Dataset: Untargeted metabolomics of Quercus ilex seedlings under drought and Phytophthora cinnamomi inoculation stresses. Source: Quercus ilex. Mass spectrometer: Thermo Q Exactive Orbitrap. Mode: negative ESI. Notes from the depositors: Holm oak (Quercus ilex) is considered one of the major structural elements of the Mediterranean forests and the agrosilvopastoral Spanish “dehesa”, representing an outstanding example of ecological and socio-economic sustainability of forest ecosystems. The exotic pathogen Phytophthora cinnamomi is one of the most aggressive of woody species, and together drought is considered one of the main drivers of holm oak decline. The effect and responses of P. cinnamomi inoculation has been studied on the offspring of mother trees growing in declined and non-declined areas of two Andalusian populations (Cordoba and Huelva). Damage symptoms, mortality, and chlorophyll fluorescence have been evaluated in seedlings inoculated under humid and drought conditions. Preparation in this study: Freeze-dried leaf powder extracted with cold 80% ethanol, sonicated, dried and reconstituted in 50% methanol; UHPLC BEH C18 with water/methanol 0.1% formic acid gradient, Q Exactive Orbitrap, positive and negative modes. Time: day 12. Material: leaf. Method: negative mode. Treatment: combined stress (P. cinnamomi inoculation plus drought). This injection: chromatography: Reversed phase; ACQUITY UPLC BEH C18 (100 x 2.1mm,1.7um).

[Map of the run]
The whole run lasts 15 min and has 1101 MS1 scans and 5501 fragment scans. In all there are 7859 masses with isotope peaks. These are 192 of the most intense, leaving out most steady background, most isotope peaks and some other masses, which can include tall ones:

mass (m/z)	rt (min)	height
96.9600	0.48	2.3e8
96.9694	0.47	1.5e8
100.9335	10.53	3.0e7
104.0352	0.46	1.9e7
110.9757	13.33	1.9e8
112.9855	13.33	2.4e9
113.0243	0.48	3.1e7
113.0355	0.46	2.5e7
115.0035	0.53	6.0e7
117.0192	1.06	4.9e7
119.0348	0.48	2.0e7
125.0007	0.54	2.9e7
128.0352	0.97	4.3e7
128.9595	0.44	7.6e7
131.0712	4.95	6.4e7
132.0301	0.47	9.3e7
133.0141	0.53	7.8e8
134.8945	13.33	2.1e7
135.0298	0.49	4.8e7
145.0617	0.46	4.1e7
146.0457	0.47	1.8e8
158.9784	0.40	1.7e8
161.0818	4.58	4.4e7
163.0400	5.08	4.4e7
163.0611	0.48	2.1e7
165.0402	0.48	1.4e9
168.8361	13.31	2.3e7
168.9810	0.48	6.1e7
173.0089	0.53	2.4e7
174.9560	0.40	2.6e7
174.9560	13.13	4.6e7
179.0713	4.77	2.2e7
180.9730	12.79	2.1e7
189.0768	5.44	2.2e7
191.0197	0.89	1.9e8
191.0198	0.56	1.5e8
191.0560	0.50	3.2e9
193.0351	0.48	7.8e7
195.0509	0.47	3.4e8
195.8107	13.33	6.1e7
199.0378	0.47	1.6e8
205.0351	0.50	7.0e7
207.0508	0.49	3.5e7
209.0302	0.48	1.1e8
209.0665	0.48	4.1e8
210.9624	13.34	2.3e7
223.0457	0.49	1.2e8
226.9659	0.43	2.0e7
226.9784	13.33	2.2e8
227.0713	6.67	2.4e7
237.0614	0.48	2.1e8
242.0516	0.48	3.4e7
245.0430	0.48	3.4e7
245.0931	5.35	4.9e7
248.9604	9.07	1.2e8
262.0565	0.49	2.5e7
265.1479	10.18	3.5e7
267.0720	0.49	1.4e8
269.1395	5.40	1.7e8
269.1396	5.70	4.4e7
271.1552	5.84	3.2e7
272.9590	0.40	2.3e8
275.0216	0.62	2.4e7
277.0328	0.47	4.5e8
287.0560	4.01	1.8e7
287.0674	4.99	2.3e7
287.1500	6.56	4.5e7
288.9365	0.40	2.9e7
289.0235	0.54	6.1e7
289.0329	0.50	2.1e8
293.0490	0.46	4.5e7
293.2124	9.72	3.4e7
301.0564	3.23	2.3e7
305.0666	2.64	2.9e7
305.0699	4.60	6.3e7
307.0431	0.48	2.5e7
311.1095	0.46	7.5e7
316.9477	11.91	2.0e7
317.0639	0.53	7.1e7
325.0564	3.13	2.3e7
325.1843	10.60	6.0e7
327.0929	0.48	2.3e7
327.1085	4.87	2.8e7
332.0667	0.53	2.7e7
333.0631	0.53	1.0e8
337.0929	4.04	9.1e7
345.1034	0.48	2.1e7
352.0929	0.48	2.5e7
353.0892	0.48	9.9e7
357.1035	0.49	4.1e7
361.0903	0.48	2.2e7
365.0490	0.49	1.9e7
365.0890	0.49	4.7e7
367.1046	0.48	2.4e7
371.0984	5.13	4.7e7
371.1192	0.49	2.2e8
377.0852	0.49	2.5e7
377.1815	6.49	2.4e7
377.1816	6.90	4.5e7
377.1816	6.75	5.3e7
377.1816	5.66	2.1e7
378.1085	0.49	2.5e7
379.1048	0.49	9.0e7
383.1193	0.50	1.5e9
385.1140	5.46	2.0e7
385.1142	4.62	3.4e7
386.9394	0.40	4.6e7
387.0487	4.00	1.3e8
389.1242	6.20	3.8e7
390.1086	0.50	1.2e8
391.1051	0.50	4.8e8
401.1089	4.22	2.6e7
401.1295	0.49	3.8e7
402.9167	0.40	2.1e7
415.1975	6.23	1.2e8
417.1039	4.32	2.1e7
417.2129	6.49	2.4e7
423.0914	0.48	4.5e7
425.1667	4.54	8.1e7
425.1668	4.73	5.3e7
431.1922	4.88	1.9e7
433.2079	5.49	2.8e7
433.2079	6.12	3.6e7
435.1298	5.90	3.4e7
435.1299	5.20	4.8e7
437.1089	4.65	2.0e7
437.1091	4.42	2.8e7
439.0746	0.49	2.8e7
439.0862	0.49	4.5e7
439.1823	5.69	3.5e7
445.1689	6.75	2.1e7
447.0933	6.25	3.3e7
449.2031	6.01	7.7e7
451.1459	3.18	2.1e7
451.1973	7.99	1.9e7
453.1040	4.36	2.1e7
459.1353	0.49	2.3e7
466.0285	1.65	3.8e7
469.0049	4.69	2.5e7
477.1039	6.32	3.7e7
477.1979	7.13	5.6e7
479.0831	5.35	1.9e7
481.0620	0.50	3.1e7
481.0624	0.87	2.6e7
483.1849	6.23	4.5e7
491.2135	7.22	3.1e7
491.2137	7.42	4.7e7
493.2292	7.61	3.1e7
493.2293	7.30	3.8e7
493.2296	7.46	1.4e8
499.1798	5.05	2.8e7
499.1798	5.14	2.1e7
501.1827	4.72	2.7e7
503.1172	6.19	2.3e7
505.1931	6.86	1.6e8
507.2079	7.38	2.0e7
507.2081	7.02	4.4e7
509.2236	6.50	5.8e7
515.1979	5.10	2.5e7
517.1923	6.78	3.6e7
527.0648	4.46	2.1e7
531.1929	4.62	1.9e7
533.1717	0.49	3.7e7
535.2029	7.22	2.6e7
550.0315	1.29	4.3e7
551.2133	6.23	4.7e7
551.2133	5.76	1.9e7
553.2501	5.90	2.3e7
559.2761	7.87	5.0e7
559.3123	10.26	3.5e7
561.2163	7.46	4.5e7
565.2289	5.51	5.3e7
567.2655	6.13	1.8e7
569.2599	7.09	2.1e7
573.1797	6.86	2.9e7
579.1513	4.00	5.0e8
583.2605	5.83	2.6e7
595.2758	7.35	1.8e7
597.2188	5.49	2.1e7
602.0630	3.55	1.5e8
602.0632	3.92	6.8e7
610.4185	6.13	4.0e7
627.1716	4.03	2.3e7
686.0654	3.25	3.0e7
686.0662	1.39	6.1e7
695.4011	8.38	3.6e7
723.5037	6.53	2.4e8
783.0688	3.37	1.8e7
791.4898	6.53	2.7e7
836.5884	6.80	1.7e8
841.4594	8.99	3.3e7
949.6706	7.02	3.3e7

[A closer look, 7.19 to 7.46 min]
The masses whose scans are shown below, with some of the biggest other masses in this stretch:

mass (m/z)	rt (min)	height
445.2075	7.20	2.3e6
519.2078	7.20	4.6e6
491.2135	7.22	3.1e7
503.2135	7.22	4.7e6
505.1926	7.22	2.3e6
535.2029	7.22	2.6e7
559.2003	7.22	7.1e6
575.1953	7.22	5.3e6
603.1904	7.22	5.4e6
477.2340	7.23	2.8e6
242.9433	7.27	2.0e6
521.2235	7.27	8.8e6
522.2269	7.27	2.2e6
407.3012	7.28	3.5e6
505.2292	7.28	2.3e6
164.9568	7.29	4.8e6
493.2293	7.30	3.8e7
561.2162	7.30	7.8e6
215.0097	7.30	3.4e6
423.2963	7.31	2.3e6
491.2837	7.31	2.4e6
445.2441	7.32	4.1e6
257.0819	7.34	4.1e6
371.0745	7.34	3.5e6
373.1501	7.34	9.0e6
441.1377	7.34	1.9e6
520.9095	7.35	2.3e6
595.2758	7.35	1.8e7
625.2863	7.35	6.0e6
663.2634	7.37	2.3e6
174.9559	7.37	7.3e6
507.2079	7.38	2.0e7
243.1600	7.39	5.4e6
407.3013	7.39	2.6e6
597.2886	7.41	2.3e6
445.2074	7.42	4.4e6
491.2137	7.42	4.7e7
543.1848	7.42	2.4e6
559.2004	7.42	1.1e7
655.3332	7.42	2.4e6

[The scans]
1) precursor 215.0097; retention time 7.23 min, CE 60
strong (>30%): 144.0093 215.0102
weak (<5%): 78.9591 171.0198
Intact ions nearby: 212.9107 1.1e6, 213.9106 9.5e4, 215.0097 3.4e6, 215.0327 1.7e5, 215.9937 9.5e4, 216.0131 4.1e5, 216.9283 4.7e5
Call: C10H3N2O4-; most likely C10H4N2O4 as [M-H]-. No structure assigned.
Candidates for C10H4N2O4 [M-H]-, with the chance of each: 0.49 pyrrolo[3,4-f]isoindole-1,3,5,7-tetrone, O=c1[nH]c(=O)c2cc3c(=O)[nH]c(=O)c3cc12; 0.11 pyrrolo[3,4-e]isoindole-1,3,6,8-tetrone, O=c1[nH]c(=O)c2c1ccc1c(=O)[nH]c(=O)c12; 0.04 3,5-diiminofuro[3,4-f][2]benzofuran-1,7-dione, N=c1oc(=O)c2cc3c(=O)oc(=N)c3cc12; 0.36 not listed

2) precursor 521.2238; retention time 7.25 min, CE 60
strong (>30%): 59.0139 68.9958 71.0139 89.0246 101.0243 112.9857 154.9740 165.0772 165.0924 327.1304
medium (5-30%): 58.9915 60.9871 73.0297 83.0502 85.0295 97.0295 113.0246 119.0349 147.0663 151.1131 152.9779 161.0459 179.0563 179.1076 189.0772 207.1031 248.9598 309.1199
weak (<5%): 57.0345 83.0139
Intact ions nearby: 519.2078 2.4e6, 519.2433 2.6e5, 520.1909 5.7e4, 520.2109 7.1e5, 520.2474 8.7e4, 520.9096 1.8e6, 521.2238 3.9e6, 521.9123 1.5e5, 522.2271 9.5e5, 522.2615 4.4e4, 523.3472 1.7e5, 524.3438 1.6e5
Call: Composition C23H37O13-; not identified further.
Peaks: 327.1304: C12H23O10-; 309.1199: C12H21O9-; 207.1031: C12H15O3-; 189.0772: C8H13O5-; 179.1076: C11H15O2-; 179.0563: C6H11O6-; 165.0924: C10H13O2-; 165.0772: C6H13O5-; 161.0459: C6H9O5-; 151.1131: C10H15O-; 147.0663: C6H11O4-; 119.0349: C4H7O4-; 113.0246: C5H5O3-; 101.0243: C4H5O3-; 97.0295: C5H5O2-; 89.0246: C3H5O3-; 85.0295: C4H5O2-; 83.0502: C5H7O-; 83.0139: C4H3O2-; 73.0297: C3H5O2-; 71.0139: C3H3O2-; 59.0139: C2H3O2-; 57.0345: C3H5O-

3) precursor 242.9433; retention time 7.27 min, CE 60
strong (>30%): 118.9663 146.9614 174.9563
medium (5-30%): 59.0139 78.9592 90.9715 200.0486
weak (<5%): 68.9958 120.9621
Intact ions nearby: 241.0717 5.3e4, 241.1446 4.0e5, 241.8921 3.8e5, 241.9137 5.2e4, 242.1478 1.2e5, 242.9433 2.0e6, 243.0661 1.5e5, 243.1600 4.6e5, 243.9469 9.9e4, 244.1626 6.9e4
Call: Likely inorganic or metal-containing ion.

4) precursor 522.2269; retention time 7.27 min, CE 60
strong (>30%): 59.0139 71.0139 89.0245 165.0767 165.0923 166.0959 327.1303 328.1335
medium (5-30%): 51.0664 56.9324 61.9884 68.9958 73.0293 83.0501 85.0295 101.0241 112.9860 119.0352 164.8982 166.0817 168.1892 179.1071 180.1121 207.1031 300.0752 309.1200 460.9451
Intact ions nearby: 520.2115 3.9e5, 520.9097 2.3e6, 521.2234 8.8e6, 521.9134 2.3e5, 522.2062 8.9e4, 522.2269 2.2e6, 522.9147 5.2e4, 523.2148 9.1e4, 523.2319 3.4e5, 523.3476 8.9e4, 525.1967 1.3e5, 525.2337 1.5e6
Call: Composition C23H37O13-; not identified further. The selected precursor is its M+1 isotope peak.

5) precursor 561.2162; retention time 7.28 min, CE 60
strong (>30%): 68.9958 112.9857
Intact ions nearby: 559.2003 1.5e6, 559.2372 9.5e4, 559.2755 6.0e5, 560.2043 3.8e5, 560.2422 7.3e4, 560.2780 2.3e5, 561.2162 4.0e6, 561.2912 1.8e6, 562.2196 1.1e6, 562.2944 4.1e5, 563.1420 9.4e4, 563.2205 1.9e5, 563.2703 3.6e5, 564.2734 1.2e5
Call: Composition C23H38NaO14-; not identified further. This ion alone may not settle the call.
Peaks: 112.9857: C2H2NaO4-; 68.9958: CH2NaO2-

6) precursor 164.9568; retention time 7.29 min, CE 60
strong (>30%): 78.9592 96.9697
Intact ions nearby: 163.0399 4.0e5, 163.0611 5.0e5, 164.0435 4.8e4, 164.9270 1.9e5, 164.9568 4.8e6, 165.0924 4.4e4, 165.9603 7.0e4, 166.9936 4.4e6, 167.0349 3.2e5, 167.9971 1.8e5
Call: [M+Na-2H]- of CH5O6P; best candidate, uncertain: dihydroxymethyl dihydrogen phosphate, O=P(O)(O)OC(O)O. This ion alone may not settle the call.
Peaks: 96.9697: H2O4P- (CHNaO2 lost); 78.9592: O3P- (CH3NaO3 lost)

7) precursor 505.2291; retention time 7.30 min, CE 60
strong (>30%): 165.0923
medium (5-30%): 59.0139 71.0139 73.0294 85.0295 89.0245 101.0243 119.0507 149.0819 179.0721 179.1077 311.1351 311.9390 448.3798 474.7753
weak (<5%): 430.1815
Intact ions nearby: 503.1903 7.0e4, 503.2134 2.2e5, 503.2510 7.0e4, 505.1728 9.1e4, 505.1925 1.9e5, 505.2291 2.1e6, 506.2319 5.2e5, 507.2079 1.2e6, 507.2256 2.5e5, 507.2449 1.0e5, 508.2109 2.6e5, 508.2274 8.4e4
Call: Composition C23H37O12-; not identified further.
Peaks: 311.1351: C12H23O9-; 179.1077: C11H15O2-; 179.0721: C10H11O3-; 165.0923: C10H13O2-; 149.0819: C6H13O4-; 119.0507: C8H7O-; 101.0243: C4H5O3-; 89.0245: C3H5O3-; 85.0295: C4H5O2-; 73.0294: C3H5O2-; 71.0139: C3H3O2-; 59.0139: C2H3O2-

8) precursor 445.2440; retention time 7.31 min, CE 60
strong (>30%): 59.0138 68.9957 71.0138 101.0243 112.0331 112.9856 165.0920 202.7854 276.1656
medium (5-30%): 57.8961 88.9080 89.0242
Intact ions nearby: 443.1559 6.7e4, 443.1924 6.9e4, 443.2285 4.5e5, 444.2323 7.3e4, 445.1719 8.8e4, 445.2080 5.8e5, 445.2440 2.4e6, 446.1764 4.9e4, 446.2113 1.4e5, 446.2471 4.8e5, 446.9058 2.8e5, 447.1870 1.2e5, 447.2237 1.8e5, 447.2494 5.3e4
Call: Composition C22H37O9-; not identified further. A better scan would help confirm this.

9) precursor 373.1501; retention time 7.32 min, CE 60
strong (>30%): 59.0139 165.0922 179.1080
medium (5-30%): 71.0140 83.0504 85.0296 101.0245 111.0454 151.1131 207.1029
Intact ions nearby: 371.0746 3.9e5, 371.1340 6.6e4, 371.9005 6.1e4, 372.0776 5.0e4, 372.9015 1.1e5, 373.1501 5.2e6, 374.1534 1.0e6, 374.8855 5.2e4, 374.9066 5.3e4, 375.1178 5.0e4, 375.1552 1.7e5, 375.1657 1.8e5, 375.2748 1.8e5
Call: C17H25O9-; most likely C16H24O7 as [M+HCOO]-. No structure assigned.
Peaks: 207.1029: C12H15O3-; 179.1080: C11H15O2-; 165.0922: C10H13O2-; 151.1131: C10H15O-; 111.0454: C6H7O2-; 101.0245: C4H5O3-; 85.0296: C4H5O2-; 83.0504: C5H7O-; 71.0140: C3H3O2-; 59.0139: C2H3O2-

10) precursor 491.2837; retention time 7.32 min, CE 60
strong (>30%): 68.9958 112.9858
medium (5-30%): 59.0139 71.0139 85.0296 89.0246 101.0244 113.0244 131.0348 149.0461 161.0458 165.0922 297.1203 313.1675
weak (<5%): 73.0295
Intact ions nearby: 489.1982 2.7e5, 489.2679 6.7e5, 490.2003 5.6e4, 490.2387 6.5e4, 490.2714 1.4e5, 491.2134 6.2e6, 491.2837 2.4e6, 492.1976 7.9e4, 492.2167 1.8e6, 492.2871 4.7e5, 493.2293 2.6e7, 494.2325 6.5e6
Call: Best ion formula, uncertain: C22H44NaO10-. This ion alone may not settle the call. The spectrum may be mixed.
Peaks: 297.1203: C11H21O9-; 165.0922: C10H13O2-; 161.0458: C6H9O5-; 149.0461: C5H9O5-; 131.0348: C5H7O4-; 113.0244: C5H5O3-; 112.9858: C2H2NaO4-; 101.0244: C4H5O3-; 89.0246: C3H5O3-; 85.0296: C4H5O2-; 73.0295: C3H5O2-; 71.0139: C3H3O2-; 68.9958: CH2NaO2-; 59.0139: C2H3O2-

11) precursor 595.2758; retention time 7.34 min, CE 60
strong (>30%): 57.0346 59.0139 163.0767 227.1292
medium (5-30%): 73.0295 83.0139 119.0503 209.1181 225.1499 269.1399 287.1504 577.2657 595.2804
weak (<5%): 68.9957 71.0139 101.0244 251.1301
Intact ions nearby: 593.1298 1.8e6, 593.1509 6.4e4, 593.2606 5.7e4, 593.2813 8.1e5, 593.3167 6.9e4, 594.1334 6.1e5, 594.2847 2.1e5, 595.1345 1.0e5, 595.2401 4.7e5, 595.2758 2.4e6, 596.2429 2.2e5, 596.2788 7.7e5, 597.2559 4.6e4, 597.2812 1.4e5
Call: C30H43O12-; most likely C30H44O12 as [M-H]-. No structure assigned.
Peaks: 595.2804: C30H43O12- precursor; 577.2657: C30H41O11- (H2O lost); 287.1504: C14H23O6-; 269.1399: C14H21O5-; 227.1292: C12H19O4-; 225.1499: C13H21O3-; 209.1181: C12H17O3-; 163.0767: C10H11O2-; 119.0503: C8H7O-; 101.0244: C4H5O3-; 83.0139: C4H3O2-; 73.0295: C3H5O2-; 71.0139: C3H3O2-; 59.0139: C2H3O2-; 57.0346: C3H5O-

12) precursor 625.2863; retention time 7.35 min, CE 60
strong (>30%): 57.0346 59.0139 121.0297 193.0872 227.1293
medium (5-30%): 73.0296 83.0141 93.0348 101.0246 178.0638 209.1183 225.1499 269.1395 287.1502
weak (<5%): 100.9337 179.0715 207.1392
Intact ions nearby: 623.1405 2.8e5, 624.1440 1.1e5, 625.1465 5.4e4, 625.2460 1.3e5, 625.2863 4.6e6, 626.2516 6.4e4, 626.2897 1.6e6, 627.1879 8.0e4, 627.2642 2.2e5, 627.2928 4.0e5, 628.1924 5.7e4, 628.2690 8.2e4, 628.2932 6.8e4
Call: Best ion formula, uncertain: C31H45O13-.
Peaks: 287.1502: C14H23O6-; 269.1395: C14H21O5-; 227.1293: C12H19O4-; 225.1499: C13H21O3-; 209.1183: C12H17O3-; 207.1392: C13H19O2-; 193.0872: C11H13O3-; 179.0715: C10H11O3-; 178.0638: C10H10O3-•; 121.0297: C7H5O2-; 101.0246: C4H5O3-; 93.0348: C6H5O-; 83.0141: C4H3O2-; 73.0296: C3H5O2-; 59.0139: C2H3O2-; 57.0346: C3H5O-

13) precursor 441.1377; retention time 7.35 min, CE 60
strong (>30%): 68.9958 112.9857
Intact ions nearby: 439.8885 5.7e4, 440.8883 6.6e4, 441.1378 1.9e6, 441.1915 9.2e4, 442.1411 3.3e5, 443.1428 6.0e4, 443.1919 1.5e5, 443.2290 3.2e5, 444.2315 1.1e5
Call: Elutes with scan 9, and the two masses fit one molecule, C16H24O7, as [M+HCOO]- there and [M+HCOO+HCOONa]- here. The ion is then C18H26NaO11-.
Peaks: 112.9857: C2H2NaO4-; 68.9958: CH2NaO2-

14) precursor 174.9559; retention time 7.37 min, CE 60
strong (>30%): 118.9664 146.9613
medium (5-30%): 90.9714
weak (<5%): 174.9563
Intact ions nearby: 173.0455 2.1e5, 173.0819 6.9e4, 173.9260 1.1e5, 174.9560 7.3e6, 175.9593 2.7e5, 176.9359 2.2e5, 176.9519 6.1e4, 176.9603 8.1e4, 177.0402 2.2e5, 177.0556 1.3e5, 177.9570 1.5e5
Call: Reads as calcium adduct ion (CaC3H3O6-).

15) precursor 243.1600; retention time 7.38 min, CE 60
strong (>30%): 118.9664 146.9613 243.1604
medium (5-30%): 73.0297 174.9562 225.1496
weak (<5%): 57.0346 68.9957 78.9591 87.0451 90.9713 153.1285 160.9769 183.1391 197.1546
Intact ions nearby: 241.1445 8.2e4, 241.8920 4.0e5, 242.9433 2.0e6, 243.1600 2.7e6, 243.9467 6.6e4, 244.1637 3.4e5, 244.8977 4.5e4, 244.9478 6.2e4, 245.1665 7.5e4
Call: Mass differences fit H2O to 225.1496. Small ions: 153.1285 C10H17O-, 87.0451 C4H7O2-, 73.0297 C3H5O2-. Formula: undetermined. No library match.

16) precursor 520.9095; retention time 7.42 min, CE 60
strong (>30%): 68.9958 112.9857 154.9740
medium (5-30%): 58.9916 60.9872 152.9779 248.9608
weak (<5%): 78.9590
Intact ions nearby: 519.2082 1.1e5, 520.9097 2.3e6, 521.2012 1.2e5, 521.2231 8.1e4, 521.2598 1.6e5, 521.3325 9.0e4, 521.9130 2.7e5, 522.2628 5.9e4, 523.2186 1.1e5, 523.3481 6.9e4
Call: Likely inorganic or metal-containing ion.

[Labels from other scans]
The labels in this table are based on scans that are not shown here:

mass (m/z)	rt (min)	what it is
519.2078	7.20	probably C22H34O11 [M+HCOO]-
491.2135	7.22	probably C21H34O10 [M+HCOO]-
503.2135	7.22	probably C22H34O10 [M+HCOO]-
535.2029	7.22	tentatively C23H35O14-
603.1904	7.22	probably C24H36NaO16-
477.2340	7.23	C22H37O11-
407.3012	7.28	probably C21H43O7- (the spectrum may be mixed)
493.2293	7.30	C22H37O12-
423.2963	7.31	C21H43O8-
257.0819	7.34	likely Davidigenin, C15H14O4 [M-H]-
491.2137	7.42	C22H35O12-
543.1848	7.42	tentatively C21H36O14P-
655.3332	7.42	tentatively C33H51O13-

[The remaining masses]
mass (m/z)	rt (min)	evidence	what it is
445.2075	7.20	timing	probably [M-H]- of the molecule that gives 491.2135 (C21H34O10)
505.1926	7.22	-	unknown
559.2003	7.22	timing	probably [M+HCOO+HCOONa]- of the molecule that gives 491.2135 (C21H34O10)
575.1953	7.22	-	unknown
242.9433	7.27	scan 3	probably an inorganic or metal-containing ion
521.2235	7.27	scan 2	C23H37O13-
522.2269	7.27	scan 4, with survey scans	probably an isotope peak of 521.2235
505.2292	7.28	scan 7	C23H37O12-
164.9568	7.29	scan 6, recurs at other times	tentatively dihydroxymethyl dihydrogen phosphate, CH5O6P [M+Na-2H]- (perhaps background, or a peak's tail)
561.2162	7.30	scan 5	probably C23H38NaO14-
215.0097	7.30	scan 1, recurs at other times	probably C10H4N2O4 [M-H]- (perhaps background, or a peak's tail)
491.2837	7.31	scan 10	tentatively C22H44NaO10- (the spectrum may be mixed)
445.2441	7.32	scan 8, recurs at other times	probably C22H37O9- (perhaps background, or a peak's tail)
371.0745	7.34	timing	probably [M+CF3COO]- of the molecule that gives 257.0819 (likely Davidigenin)
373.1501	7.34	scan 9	probably C16H24O7 [M+HCOO]-
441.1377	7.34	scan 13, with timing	probably [M+HCOO+HCOONa]- of the molecule that gives 373.1501 (C16H24O7)
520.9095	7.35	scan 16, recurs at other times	probably an inorganic or metal-containing ion (perhaps background, or a peak's tail)
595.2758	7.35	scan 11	probably C30H44O12 [M-H]-
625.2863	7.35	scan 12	tentatively C31H45O13-
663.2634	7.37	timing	probably [M-H+HCOONa]- of the molecule that gives 595.2758 (C30H44O12)
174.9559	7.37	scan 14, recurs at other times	probably a calcium adduct ion (perhaps background, or a peak's tail)
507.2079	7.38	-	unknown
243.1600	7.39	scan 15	unknown
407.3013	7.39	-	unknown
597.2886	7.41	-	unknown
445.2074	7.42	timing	probably [M-H]- of the molecule that gives 491.2137 (C21H34O10)
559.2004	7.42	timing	probably [M+HCOO+HCOONa]- of the molecule that gives 491.2137 (C21H34O10)

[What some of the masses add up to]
- At 7.22 min, 3 masses probably come from one molecule, C21H34O10: 491.2135 [M+HCOO]-, 445.2075 [M-H]- and 559.2003 [M+HCOO+HCOONa]-.
- At 7.34 min, 2 masses probably come from one molecule, likely Davidigenin (C15H14O4): 257.0819 [M-H]- and 371.0745 [M+CF3COO]-.
- At 7.34 min, 2 masses probably come from one molecule, C16H24O7: 373.1501 [M+HCOO]- and 441.1377 [M+HCOO+HCOONa]-.
- At 7.35 min, 2 masses probably come from one molecule, C30H44O12: 595.2758 [M-H]- and 663.2634 [M-H+HCOONa]-.
- At 7.42 min, 3 masses probably come from one molecule, C21H34O10: 491.2137 [M+HCOO]-, 445.2074 [M-H]- and 559.2004 [M+HCOO+HCOONa]-.